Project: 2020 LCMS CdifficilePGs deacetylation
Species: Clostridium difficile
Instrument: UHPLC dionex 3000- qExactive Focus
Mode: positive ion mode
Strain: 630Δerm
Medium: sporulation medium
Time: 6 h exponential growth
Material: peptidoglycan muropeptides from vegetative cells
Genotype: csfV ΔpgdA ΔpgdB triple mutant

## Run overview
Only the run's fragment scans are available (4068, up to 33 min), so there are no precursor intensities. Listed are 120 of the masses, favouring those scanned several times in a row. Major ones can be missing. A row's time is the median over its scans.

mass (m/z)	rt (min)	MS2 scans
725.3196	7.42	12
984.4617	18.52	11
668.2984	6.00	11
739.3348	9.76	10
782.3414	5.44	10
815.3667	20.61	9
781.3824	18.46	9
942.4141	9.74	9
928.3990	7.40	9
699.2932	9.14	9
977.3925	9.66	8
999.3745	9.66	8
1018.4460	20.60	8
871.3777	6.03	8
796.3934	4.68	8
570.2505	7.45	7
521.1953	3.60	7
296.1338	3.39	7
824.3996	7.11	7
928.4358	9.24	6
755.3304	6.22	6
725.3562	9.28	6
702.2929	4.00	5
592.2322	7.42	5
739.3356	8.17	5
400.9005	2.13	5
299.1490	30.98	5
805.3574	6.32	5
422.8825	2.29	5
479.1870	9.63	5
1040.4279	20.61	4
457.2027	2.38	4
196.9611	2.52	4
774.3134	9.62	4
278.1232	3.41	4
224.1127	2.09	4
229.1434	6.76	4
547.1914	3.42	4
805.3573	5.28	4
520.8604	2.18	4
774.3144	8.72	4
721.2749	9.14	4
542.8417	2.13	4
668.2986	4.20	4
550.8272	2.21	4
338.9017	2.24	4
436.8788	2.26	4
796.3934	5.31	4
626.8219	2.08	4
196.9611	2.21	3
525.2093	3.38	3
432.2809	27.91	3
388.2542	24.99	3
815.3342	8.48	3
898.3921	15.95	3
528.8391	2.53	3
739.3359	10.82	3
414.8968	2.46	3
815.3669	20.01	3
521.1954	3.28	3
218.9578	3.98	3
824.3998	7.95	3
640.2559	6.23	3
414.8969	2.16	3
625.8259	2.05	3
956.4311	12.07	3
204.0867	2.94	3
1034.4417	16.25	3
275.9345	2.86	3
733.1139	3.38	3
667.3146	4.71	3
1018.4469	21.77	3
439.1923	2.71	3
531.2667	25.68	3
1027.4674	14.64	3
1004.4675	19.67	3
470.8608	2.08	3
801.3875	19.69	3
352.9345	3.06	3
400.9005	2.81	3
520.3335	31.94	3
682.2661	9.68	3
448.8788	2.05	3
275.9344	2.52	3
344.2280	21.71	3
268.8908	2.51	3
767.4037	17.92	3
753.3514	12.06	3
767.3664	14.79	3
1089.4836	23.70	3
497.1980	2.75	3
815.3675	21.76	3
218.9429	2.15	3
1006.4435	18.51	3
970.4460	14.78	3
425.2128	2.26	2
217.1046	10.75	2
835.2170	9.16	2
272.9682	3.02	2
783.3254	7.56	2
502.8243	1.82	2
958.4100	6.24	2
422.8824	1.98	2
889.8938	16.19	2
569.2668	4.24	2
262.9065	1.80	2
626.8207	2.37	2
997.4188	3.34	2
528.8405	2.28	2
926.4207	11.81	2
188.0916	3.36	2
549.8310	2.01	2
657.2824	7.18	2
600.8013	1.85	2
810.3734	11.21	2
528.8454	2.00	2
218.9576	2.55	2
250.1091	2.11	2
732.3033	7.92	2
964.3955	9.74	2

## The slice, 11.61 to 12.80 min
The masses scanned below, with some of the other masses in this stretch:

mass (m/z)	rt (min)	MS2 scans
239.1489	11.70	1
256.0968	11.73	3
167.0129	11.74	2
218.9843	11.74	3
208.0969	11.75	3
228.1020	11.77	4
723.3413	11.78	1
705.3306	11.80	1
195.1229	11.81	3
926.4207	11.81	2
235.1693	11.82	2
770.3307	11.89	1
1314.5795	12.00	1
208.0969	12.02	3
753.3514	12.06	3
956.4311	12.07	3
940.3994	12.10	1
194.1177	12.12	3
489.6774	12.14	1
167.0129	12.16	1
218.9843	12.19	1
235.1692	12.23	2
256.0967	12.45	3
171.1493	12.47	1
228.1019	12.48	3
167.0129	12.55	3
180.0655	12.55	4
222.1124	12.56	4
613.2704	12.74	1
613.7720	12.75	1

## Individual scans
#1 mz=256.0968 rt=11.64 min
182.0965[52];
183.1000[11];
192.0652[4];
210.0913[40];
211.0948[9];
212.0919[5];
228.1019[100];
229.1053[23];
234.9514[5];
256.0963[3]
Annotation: Best ion formula, uncertain: C15H14NO3+.
Peaks:
- 182.0965: C13H12N+ loss of C2H2O3
- 210.0913: C14H12NO+ loss of CH2O2
- 228.1019: C14H14NO2+ loss of CO
- 256.0963: C15H14NO3+ (precursor)

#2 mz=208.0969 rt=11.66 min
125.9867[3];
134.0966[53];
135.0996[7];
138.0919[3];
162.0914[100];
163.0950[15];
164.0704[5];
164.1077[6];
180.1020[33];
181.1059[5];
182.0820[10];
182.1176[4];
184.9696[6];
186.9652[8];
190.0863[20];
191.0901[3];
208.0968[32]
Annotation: Ion C11H14NO3+, likely [M+H]+ of C11H13NO3; structure open.
Peaks:
- 134.0966: C9H12N+ loss of C2H2O3
- 162.0914: C10H12NO+ loss of CH2O2
- 164.0704: C9H10NO2+ loss of C2H4O
- 164.1077: C10H14NO+ loss of CO2
- 180.1020: C10H14NO2+ loss of CO
- 182.0820: C9H12NO3+ loss of C2H2
- 190.0863: C11H12NO2+ loss of H2O
- 208.0968: C11H14NO3+ (precursor)

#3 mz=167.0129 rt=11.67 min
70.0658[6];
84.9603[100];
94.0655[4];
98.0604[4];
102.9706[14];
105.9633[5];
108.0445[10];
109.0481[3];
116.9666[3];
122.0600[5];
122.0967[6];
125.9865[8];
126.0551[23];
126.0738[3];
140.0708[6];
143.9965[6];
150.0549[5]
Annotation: Probably not a sample metabolite as such: calcium adduct ion, CaC5H7N2O2+.

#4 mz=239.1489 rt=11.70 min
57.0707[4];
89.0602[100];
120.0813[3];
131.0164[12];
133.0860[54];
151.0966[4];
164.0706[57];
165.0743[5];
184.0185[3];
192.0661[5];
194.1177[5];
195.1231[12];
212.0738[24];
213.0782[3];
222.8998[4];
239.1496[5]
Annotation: Fragments with one fitting formula: 133.0860 C6H13O3+, 89.0602 C4H9O2+. Possible markers: 133.0860 (polyethylene glycol unit), 89.0602 (polyethylene glycol unit).

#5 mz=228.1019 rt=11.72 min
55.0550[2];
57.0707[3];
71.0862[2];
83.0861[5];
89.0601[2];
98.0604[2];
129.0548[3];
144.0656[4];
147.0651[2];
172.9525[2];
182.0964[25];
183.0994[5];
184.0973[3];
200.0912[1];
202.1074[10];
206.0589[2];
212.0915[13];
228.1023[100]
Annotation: Ion C14H14NO2+, likely [M+H]+ of C14H13NO2; structure open.

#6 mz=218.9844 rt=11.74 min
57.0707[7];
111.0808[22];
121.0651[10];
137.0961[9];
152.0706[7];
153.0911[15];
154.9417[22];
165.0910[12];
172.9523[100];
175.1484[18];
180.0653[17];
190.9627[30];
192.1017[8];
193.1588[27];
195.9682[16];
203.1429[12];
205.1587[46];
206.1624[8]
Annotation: Unknown.

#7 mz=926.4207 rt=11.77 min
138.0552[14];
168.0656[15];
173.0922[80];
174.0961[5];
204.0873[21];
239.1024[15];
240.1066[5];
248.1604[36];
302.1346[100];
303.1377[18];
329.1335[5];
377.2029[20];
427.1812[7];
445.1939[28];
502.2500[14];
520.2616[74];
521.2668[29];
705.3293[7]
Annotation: Fragments with one fitting formula: 173.0922 C7H13N2O3+, 168.0656 C8H10NO3+, 138.0552 C7H8NO2+.

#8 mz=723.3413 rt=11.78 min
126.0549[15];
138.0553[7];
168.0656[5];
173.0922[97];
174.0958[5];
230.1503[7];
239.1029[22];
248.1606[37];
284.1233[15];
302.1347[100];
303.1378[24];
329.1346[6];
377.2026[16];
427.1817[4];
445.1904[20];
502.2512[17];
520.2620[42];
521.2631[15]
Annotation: Fragments with one fitting formula: 173.0922 C7H13N2O3+, 138.0553 C7H8NO2+, 126.0549 C6H8NO2+.

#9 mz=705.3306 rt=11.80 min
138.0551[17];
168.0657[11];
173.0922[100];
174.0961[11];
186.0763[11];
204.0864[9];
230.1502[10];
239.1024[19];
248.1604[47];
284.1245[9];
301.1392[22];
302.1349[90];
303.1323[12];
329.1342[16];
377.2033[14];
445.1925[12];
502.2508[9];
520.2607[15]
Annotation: Fragments with one fitting formula: 173.0922 C7H13N2O3+, 168.0657 C8H10NO3+, 138.0551 C7H8NO2+.

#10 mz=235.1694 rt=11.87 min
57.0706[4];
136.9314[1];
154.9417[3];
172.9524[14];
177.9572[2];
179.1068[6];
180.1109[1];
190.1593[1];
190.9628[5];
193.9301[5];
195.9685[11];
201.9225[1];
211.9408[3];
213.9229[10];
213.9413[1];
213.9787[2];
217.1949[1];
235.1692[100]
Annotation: No annotation.

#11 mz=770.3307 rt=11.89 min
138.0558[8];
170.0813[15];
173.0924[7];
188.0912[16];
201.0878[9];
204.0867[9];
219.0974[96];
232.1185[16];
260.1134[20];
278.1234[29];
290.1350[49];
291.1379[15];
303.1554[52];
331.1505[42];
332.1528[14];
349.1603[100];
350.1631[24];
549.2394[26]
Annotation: Fragments with one fitting formula: 173.0924 C7H13N2O3+, 170.0813 C8H12NO3+.

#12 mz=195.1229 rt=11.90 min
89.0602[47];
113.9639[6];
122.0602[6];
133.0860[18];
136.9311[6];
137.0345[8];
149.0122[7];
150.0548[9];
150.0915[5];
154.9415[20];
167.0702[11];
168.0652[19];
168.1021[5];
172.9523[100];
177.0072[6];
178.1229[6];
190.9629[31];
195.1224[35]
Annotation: Fragments with one fitting formula: 150.0915 C9H12NO+, 133.0860 C6H13O3+, 122.0602 C7H8NO+, 89.0602 C4H9O2+. Possible markers: 133.0860 (polyethylene glycol unit), 89.0602 (polyethylene glycol unit).

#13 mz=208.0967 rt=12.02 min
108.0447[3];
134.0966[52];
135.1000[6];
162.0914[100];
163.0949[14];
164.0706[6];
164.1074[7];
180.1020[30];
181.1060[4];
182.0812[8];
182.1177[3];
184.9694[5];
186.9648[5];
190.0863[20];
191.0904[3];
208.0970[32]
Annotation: Ion C11H14NO3+, likely [M+H]+ of C11H13NO3; structure open.
Peaks:
- 134.0966: C9H12N+ loss of C2H2O3
- 162.0914: C10H12NO+ loss of CH2O2
- 164.0706: C9H10NO2+ loss of C2H4O
- 164.1074: C10H14NO+ loss of CO2
- 180.1020: C10H14NO2+ loss of CO
- 182.0812: C9H12NO3+ loss of C2H2
- 190.0863: C11H12NO2+ loss of H2O
- 208.0970: C11H14NO3+ (precursor)

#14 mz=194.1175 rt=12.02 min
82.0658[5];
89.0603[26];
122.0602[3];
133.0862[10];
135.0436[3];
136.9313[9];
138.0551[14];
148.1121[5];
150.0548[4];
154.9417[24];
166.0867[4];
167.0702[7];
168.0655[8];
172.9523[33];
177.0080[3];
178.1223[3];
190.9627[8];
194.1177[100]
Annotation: Ion C11H16NO2+, likely [M+H]+ of C11H15NO2; structure open.

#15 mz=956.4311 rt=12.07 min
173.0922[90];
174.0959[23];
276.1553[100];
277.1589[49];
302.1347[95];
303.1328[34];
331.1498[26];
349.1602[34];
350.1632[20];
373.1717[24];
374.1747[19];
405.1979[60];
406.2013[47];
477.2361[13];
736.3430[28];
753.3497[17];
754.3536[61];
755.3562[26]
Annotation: Fragments with one fitting formula: 173.0922 C7H13N2O3+.

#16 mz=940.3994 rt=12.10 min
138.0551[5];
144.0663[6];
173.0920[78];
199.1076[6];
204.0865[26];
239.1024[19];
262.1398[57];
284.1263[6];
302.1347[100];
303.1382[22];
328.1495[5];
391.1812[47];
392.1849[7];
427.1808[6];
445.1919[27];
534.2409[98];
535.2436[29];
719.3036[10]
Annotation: Fragments with one fitting formula: 173.0920 C7H13N2O3+, 144.0663 C6H10NO3+, 138.0551 C7H8NO2+.

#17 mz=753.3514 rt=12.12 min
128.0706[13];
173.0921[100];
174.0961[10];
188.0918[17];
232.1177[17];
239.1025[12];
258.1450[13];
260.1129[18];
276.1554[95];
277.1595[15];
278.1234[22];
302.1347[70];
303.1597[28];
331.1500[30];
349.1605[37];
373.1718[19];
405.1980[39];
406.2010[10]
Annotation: Fragments with one fitting formula: 173.0921 C7H13N2O3+, 128.0706 C6H10NO2+. Candidate ion formulas, none certain: C37H49N6O11+ 0.24.

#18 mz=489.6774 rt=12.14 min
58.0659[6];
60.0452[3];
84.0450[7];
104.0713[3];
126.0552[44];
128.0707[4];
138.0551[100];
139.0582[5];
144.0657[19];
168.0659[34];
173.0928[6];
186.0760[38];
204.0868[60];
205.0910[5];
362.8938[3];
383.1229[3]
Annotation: Fragments with one fitting formula: 168.0659 C8H10NO3+, 144.0657 C6H10NO3+, 138.0551 C7H8NO2+, 126.0552 C6H8NO2+, 84.0450 C4H6NO+.

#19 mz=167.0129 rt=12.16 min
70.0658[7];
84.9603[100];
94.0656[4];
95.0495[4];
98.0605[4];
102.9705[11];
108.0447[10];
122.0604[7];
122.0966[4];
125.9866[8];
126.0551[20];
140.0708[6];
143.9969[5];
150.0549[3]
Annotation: Probably not a sample metabolite as such: calcium adduct ion, CaC5H7N2O2+.

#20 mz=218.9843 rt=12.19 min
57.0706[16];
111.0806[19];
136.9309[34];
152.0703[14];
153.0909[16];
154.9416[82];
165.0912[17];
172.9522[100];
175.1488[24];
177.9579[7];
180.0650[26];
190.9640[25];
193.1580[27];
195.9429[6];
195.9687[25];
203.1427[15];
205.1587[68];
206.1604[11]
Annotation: No annotation.

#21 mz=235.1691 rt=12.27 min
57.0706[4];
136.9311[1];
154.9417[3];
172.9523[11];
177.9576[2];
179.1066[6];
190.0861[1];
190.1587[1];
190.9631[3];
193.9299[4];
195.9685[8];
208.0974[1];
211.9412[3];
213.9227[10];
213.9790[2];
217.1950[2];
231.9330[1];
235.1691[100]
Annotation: Fragments with one fitting formula: 57.0706 C4H9+.

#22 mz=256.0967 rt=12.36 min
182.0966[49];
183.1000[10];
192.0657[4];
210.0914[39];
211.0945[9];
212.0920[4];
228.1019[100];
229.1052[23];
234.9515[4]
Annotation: Best ion formula, uncertain: C15H14NO3+.
Peaks:
- 182.0966: C13H12N+ loss of C2H2O3
- 192.0657: C10H10NO3+ loss of C5H4
- 210.0914: C14H12NO+ loss of CH2O2
- 228.1019: C14H14NO2+ loss of CO

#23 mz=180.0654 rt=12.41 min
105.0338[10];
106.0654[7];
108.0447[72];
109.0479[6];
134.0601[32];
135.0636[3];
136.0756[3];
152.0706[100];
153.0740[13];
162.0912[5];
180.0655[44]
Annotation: Ion C9H10NO3+, likely [M+H]+ of C9H9NO3; structure open.
Peaks:
- 105.0338: C7H5O+ loss of C2H5NO2
- 106.0654: C7H8N+ loss of C2H2O3
- 108.0447: C6H6NO+ loss of C3H4O2
- 134.0601: C8H8NO+ loss of CH2O2
- 152.0706: C8H10NO2+ loss of CO
- 180.0655: C9H10NO3+ (precursor)

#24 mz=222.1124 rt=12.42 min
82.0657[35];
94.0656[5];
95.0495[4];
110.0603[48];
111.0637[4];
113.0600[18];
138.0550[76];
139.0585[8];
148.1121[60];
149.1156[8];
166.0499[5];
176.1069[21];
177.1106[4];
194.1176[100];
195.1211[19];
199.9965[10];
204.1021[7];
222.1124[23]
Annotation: Ion C12H16NO3+, likely [M+H]+ of C12H15NO3; structure open.
Peaks:
- 82.0657: C5H8N+
- 94.0656: C6H8N+
- 95.0495: C6H7O+
- 110.0603: C6H8NO+
- 113.0600: C6H9O2+
- 138.0550: C7H8NO2+ loss of C5H8O
- 148.1121: C10H14N+ loss of C2H2O3
- 166.0499: C8H8NO3+ loss of C4H8
- 176.1069: C11H14NO+ loss of CH2O2
- 194.1176: C11H16NO2+ loss of CO
- 204.1021: C12H14NO2+ loss of H2O
- 222.1124: C12H16NO3+ (precursor)

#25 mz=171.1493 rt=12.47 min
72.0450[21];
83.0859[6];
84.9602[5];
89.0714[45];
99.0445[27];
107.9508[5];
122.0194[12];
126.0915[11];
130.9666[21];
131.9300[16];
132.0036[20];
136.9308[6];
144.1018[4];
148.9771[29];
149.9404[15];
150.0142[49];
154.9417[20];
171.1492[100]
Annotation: Ion C9H19N2O+, likely [M+H]+ of C9H18N2O; structure open. Some main peaks are unassigned, so the spectrum may be mixed.

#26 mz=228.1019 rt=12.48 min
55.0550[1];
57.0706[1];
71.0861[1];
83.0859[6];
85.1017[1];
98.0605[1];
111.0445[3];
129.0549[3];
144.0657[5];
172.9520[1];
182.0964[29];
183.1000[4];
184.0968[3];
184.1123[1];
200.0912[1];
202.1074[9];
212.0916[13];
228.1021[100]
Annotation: Ion C14H14NO2+, likely [M+H]+ of C14H13NO2; structure open.

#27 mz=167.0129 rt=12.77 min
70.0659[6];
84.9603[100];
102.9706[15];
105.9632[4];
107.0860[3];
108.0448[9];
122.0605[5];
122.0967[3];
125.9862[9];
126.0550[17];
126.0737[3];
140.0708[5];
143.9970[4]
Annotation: Probably not a sample metabolite as such: calcium adduct ion, CaC5H7N2O2+.

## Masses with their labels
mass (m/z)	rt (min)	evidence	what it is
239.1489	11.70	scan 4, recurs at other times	unknown (perhaps background, or a peak's tail)
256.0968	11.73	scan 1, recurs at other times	tentatively C15H14NO3+ (perhaps background, or a peak's tail)
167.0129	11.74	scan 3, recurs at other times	probably a calcium adduct ion (perhaps background, or a peak's tail)
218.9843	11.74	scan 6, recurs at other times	unknown (perhaps background, or a peak's tail)
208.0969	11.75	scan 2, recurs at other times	probably C11H13NO3 [M+H]+ (perhaps background, or a peak's tail)
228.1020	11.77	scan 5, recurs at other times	probably C14H13NO2 [M+H]+ (perhaps background, or a peak's tail)
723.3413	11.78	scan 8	unknown
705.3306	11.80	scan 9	unknown
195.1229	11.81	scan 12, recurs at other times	unknown (perhaps background, or a peak's tail)
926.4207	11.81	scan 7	unknown
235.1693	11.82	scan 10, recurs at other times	unknown (perhaps background, or a peak's tail)
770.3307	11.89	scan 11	unknown
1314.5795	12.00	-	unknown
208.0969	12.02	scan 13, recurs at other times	probably C11H13NO3 [M+H]+ (perhaps background, or a peak's tail)
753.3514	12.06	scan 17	unknown
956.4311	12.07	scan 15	unknown
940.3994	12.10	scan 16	unknown
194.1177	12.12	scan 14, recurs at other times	probably C11H15NO2 [M+H]+ (perhaps background, or a peak's tail)
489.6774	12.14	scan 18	unknown
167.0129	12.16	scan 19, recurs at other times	probably a calcium adduct ion (perhaps background, or a peak's tail)
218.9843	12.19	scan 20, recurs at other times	unknown (perhaps background, or a peak's tail)
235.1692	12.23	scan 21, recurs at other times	unknown (perhaps background, or a peak's tail)
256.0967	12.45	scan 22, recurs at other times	tentatively C15H14NO3+ (perhaps background, or a peak's tail)
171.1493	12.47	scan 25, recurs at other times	probably C9H18N2O [M+H]+ (the spectrum may be mixed) (perhaps background, or a peak's tail)
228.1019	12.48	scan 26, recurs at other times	probably C14H13NO2 [M+H]+ (perhaps background, or a peak's tail)
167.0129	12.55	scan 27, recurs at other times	probably a calcium adduct ion (perhaps background, or a peak's tail)
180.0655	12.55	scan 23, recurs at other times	probably C9H9NO3 [M+H]+ (perhaps background, or a peak's tail)
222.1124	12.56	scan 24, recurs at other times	probably C12H15NO3 [M+H]+ (perhaps background, or a peak's tail)
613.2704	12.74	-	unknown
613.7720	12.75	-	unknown